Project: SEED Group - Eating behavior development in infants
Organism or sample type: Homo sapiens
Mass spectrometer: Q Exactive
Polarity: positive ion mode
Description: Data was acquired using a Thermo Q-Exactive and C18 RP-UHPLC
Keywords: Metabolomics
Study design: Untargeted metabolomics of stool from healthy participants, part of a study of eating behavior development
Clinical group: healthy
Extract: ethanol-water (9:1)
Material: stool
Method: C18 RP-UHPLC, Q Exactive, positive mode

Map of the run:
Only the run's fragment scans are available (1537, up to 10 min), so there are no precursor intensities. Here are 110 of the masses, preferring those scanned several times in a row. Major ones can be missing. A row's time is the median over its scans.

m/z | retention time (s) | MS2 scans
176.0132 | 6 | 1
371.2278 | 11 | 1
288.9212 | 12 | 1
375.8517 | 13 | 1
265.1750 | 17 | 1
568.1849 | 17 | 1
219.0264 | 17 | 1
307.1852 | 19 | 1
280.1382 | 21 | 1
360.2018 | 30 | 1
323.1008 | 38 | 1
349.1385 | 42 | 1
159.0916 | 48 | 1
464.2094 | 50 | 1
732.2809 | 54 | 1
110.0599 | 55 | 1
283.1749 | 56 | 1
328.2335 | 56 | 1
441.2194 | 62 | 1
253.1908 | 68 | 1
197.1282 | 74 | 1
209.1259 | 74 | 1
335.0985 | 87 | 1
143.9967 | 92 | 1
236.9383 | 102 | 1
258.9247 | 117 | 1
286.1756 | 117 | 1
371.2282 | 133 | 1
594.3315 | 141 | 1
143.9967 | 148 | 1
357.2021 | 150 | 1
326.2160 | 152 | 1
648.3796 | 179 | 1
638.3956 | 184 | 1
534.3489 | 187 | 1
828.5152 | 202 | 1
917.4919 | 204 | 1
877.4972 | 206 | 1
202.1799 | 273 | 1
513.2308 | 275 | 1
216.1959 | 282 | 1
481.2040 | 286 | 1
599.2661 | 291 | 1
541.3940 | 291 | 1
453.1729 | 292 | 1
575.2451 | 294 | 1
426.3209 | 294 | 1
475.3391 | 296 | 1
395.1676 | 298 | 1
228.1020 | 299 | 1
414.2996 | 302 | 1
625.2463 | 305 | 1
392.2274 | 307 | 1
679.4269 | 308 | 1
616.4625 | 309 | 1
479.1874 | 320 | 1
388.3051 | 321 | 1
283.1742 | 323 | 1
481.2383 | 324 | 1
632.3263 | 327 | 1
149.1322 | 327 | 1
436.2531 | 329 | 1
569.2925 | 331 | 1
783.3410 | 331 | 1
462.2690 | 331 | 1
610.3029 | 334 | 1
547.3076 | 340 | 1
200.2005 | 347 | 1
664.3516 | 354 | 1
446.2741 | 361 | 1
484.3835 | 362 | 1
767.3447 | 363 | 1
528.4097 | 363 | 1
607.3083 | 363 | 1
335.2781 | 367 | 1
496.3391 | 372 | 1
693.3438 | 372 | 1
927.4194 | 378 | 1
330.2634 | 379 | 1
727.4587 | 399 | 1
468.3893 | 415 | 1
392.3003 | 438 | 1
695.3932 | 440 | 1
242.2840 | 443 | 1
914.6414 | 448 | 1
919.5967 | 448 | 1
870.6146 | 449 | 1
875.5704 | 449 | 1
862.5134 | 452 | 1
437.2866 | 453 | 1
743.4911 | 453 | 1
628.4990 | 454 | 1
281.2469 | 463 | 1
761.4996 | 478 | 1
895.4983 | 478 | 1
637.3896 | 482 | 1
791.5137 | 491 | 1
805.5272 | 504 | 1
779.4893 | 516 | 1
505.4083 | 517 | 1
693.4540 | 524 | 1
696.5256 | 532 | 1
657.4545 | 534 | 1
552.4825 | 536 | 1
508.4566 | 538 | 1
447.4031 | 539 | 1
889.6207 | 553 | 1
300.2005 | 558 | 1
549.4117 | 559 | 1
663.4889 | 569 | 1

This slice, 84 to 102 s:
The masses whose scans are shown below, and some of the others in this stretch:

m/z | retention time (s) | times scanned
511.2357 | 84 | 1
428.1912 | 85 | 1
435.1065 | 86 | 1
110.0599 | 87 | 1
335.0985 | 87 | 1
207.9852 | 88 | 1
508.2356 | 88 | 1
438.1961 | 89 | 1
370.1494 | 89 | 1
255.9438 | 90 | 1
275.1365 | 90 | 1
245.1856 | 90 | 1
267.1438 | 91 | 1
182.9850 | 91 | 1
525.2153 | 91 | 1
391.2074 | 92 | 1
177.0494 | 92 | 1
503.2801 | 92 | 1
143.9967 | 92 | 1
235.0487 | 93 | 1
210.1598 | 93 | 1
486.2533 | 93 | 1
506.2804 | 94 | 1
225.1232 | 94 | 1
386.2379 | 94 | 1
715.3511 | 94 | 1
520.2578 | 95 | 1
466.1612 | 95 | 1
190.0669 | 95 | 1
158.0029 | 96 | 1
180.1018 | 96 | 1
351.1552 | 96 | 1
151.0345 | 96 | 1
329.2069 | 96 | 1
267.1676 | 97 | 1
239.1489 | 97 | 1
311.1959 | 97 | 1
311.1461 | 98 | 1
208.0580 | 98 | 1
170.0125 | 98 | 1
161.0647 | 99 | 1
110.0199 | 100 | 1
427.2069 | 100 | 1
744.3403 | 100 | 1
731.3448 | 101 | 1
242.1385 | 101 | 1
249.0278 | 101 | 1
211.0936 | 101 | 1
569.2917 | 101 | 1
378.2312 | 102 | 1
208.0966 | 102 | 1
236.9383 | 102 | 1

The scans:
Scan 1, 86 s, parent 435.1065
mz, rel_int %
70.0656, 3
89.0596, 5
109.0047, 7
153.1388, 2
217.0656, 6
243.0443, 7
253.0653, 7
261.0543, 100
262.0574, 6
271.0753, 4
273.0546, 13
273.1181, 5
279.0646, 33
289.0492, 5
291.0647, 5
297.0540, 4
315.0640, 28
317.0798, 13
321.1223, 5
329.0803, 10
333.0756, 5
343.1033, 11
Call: Losses from the precursor: C6H10O5 to 273.0546. Fragment formulas: 329.0803 C21H13O4+, 317.0798 C20H13O4+, 315.0640 C20H11O4+, 279.0646 C17H11O4+, 261.0543 C17H9O3+, 217.0656 C16H9O+. Tentative composition C24H19O8+. Confidence 0.84.

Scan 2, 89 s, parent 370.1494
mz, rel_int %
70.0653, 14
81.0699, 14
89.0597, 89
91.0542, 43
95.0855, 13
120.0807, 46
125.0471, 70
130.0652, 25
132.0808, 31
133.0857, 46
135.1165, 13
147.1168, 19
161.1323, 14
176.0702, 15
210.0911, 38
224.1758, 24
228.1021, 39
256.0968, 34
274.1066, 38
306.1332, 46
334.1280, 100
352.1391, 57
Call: Best formula C17H23NO8 as [M+H]+; not identified further.

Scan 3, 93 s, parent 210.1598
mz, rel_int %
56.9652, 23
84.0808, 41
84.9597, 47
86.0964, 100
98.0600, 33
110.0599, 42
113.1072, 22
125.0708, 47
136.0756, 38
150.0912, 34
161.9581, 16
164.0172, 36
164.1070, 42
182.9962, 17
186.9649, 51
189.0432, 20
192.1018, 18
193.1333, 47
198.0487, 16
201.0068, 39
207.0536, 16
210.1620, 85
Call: Losses from the precursor: NH3 to 193.1333. By mass alone: 164.1070 C10H14NO+, 125.0708 C6H9N2O+, 110.0599 C6H8NO+, 86.0964 C5H12N+, 84.0808 C5H10N+. Possible markers: 86.0964 (leucine or isoleucine immonium), 84.0808 (lysine or pipecolate immonium). No confident formula. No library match.

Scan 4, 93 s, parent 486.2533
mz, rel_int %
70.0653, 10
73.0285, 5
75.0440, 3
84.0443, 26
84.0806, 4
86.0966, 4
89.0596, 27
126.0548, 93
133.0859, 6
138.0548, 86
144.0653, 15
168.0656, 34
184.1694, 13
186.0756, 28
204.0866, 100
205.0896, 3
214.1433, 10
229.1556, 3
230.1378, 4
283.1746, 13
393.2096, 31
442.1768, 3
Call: Composition C20H40NO12+; not identified further. Confidence 0.94.

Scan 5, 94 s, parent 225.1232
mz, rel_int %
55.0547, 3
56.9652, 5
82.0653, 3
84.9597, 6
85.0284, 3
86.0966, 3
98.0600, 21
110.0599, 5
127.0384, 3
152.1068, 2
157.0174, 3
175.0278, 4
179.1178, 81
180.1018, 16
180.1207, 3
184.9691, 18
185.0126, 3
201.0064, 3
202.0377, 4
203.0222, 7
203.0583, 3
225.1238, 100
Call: Composition C11H17N2O3+; not identified further. Confidence 0.98.

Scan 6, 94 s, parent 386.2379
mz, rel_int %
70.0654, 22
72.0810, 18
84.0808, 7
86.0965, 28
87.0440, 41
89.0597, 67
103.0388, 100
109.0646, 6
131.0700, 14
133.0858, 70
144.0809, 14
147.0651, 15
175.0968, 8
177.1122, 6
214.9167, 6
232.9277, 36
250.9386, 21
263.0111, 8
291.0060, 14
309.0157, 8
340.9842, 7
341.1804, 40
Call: Losses from the precursor: C2H7N to 341.1804. Composition C16H36NO9+; not identified further. A better scan would help confirm this. Confidence 0.95.

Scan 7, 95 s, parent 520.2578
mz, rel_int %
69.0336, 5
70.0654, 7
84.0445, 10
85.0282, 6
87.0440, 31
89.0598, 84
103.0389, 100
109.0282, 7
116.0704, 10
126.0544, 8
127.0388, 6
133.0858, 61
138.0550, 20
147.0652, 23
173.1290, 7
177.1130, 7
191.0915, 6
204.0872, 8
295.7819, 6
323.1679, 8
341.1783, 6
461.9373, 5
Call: By mass alone: 147.0652 C6H11O4+, 138.0550 C7H8NO2+, 103.0389 C4H7O3+, 89.0598 C4H9O2+, 87.0440 C4H7O2+. Possible markers: 89.0598 (polyethylene glycol unit). No confident formula. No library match.

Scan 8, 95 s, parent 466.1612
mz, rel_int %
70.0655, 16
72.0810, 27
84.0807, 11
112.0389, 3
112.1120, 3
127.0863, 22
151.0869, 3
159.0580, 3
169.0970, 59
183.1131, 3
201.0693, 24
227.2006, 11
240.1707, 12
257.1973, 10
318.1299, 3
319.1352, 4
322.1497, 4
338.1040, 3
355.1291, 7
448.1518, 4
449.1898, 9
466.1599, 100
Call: By mass alone: 169.0970 C8H13N2O2+, 112.0389 C5H6NO2+, 84.0807 C5H10N+, 72.0810 C4H10N+, 70.0655 C4H8N+. Possible markers: 84.0807 (lysine or pipecolate immonium), 70.0655 (proline immonium). Formula candidates: C19H29N3NaO7S+ 0.25. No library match.

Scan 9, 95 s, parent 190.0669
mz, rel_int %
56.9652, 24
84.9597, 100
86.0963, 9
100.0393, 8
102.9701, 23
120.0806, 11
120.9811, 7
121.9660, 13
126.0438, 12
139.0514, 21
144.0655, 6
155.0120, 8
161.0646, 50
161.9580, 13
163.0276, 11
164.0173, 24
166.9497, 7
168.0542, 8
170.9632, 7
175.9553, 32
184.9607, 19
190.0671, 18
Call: No confident formula. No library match.

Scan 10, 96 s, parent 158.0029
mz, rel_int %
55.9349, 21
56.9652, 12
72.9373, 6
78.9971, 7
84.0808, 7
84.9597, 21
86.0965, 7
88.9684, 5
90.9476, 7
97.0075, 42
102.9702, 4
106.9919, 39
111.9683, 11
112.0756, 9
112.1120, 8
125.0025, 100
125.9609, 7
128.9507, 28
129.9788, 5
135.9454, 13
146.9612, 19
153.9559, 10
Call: No confident formula. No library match.

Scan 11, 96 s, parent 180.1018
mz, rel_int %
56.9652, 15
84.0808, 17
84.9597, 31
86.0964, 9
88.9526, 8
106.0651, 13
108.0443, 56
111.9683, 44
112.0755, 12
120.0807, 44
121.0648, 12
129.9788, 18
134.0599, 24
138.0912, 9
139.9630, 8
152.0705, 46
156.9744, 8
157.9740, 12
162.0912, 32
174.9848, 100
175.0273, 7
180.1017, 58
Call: Losses from the precursor: H2O to 162.0912, C2H4 to 152.0705, C2H6O to 134.0599, C2H4O2 to 120.0807. Peaks explained: 152.0705 C8H10NO2+, 108.0443 C6H6NO+. Ion C10H14NO2+, likely [M+H]+ of C10H13NO2; structure open. Confidence 0.76.

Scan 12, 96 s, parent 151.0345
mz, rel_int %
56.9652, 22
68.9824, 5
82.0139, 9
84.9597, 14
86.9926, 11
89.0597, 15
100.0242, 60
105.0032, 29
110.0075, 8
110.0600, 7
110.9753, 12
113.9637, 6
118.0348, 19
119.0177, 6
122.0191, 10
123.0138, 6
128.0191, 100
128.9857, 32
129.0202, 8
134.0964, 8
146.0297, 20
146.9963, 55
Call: Probably not a sample metabolite as such: magnesium adduct ion, MgC5H7N2O2+. A better scan would help confirm this. Confidence 0.72.

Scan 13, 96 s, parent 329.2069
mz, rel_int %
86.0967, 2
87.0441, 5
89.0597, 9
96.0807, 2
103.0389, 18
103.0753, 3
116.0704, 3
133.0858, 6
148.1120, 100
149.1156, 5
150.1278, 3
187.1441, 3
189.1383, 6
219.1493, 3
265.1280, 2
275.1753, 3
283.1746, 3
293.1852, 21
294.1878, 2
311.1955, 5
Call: Fragment formulas: 311.1955 C16H27N2O4+, 293.1852 C16H25N2O3+, 148.1120 C10H14N+, 103.0389 C4H7O3+, 89.0597 C4H9O2+, 87.0441 C4H7O2+. Tentative composition C16H29N2O5+. Confidence 0.57.

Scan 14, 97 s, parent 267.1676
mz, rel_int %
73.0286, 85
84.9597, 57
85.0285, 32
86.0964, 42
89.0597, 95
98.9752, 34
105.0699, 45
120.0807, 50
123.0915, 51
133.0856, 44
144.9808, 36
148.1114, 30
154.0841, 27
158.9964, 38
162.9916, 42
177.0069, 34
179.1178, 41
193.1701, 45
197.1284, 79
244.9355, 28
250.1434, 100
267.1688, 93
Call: Tentative composition C12H24N2NaO3+. Confidence 0.89. Likely class: Carboxylic acids and derivatives. A better scan would help confirm this.

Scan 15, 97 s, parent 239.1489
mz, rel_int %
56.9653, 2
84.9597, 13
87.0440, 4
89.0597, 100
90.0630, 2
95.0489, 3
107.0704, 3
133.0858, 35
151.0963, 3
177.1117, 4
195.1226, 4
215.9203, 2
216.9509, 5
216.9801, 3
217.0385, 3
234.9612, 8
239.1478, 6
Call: [M+H]+ of C10H22O6, probably pentaethylene glycol, OCCOCCOCCOCCOCCO. Confidence 0.85. Likely class: Organooxygen compounds.
Structure candidates for C10H22O6 [M+H]+, most likely first:
pentaethylene glycol, OCCOCCOCCOCCOCCO (0.85)
none of these (0.15)

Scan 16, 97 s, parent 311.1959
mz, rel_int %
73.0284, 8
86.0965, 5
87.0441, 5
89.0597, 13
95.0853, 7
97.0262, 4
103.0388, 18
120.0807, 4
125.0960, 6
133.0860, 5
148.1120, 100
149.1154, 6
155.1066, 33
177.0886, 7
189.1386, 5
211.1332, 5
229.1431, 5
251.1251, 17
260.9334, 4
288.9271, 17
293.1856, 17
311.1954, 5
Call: Assigned ions: 293.1856 C16H25N2O3+, 155.1066 C9H15O2+, 148.1120 C10H14N+, 103.0388 C4H7O3+. Tentative composition C16H27N2O4+. Confidence 0.88.

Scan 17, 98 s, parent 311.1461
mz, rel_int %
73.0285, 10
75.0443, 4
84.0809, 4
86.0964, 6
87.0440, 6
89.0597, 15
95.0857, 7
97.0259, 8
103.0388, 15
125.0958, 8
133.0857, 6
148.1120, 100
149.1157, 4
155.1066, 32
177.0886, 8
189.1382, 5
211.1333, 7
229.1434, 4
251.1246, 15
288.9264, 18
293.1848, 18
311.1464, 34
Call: Losses from the precursor: C2H4O2 to 251.1246. Tentative composition C14H24NaO6+. The call may need more than this one scan. Much of the strong signal is not assigned to this ion.

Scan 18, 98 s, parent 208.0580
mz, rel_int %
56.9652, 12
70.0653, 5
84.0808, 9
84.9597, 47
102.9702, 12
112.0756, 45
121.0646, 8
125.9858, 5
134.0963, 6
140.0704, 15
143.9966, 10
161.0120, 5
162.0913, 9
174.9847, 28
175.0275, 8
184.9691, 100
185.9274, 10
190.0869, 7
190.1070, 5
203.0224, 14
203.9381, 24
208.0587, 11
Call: Composition C8H11NNaO4+; not identified further. This ion alone may not settle the call. Much of the strong signal is not assigned to this ion.

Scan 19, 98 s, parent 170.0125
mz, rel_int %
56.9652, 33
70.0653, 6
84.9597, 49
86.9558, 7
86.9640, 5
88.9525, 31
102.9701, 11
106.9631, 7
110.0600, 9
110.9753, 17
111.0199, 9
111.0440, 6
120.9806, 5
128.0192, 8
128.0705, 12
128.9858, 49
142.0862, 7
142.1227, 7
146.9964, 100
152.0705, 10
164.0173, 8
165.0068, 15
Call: Probably not a sample metabolite as such: calcium adduct ion, CaC5H8NO3+. Confidence 0.79.

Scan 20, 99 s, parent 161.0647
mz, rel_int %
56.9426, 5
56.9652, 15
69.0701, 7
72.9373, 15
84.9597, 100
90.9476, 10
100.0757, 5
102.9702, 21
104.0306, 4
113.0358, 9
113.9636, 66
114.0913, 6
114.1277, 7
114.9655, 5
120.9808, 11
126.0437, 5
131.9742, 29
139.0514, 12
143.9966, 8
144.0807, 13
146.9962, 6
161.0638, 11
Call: By mass alone: 69.0701 C5H9+. No confident formula. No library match.

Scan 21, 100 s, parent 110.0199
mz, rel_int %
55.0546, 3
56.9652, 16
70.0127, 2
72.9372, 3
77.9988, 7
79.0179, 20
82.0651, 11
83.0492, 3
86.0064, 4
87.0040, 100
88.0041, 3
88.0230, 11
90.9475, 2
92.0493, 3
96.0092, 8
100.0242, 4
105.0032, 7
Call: Likely inorganic or metal-containing ion. A better scan would help confirm this. Confidence 0.89.

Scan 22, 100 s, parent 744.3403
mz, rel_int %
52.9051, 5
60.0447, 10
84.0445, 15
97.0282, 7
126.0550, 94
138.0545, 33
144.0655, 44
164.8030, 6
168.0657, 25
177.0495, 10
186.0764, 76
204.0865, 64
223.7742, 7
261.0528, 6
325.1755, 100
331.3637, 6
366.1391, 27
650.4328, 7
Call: By mass alone: 168.0657 C8H10NO3+, 144.0655 C6H10NO3+, 126.0550 C6H8NO2+, 84.0445 C4H6NO+, 60.0447 C2H6NO+. No confident formula. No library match.

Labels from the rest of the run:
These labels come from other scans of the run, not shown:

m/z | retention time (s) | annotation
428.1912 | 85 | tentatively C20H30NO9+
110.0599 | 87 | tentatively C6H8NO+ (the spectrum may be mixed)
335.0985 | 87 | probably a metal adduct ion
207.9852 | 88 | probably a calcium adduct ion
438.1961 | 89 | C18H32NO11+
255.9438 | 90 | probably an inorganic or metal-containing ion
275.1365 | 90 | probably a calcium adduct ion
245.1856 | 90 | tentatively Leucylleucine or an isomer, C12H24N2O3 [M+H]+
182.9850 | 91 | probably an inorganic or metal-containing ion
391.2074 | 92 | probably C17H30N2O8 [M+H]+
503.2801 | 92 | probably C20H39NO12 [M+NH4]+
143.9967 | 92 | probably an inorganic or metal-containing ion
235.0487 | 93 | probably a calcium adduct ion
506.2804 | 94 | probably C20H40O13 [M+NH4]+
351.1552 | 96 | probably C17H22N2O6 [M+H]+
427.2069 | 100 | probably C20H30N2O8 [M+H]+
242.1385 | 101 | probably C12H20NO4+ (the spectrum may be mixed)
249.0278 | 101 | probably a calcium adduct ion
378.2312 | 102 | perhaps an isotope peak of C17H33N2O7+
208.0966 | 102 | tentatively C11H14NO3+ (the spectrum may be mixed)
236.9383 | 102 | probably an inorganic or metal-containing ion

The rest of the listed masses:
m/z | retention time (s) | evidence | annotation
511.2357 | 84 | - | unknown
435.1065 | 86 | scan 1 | tentatively C24H19O8+
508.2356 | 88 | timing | probably [M+Na]+ of the molecule that gives 503.2801 (C20H39NO12)
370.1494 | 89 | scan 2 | probably C17H23NO8 [M+H]+
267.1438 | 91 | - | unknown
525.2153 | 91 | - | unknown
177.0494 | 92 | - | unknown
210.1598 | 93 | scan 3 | unknown
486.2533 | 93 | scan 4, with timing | probably [M+H]+ of the molecule that gives 503.2801 (C20H39NO12)
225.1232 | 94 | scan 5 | C11H17N2O3+
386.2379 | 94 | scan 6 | probably C16H36NO9+
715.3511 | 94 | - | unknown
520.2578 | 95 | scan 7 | unknown
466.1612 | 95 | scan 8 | unknown
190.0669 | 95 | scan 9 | unknown
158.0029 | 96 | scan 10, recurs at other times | unknown (perhaps background, or a peak's tail)
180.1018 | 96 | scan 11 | probably C10H13NO2 [M+H]+
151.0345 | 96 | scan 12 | probably a magnesium adduct ion
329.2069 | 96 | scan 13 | tentatively C16H29N2O5+
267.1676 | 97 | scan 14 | tentatively C12H24N2NaO3+
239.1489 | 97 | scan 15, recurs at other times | likely pentaethylene glycol, C10H22O6 [M+H]+, usually a lab contaminant (perhaps background, or a peak's tail)
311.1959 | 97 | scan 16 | tentatively C16H27N2O4+
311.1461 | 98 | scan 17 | tentatively C14H24NaO6+ (the spectrum may be mixed)
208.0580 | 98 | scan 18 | probably C8H11NNaO4+ (the spectrum may be mixed)
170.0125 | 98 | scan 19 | probably a calcium adduct ion
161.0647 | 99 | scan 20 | unknown
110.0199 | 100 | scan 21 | probably an inorganic or metal-containing ion
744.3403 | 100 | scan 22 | unknown
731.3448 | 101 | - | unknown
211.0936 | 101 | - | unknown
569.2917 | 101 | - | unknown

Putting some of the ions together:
- At 92 s, 3 masses probably come from one molecule, C20H39NO12: 503.2801 [M+NH4]+, 486.2533 [M+H]+ and 508.2356 [M+Na]+.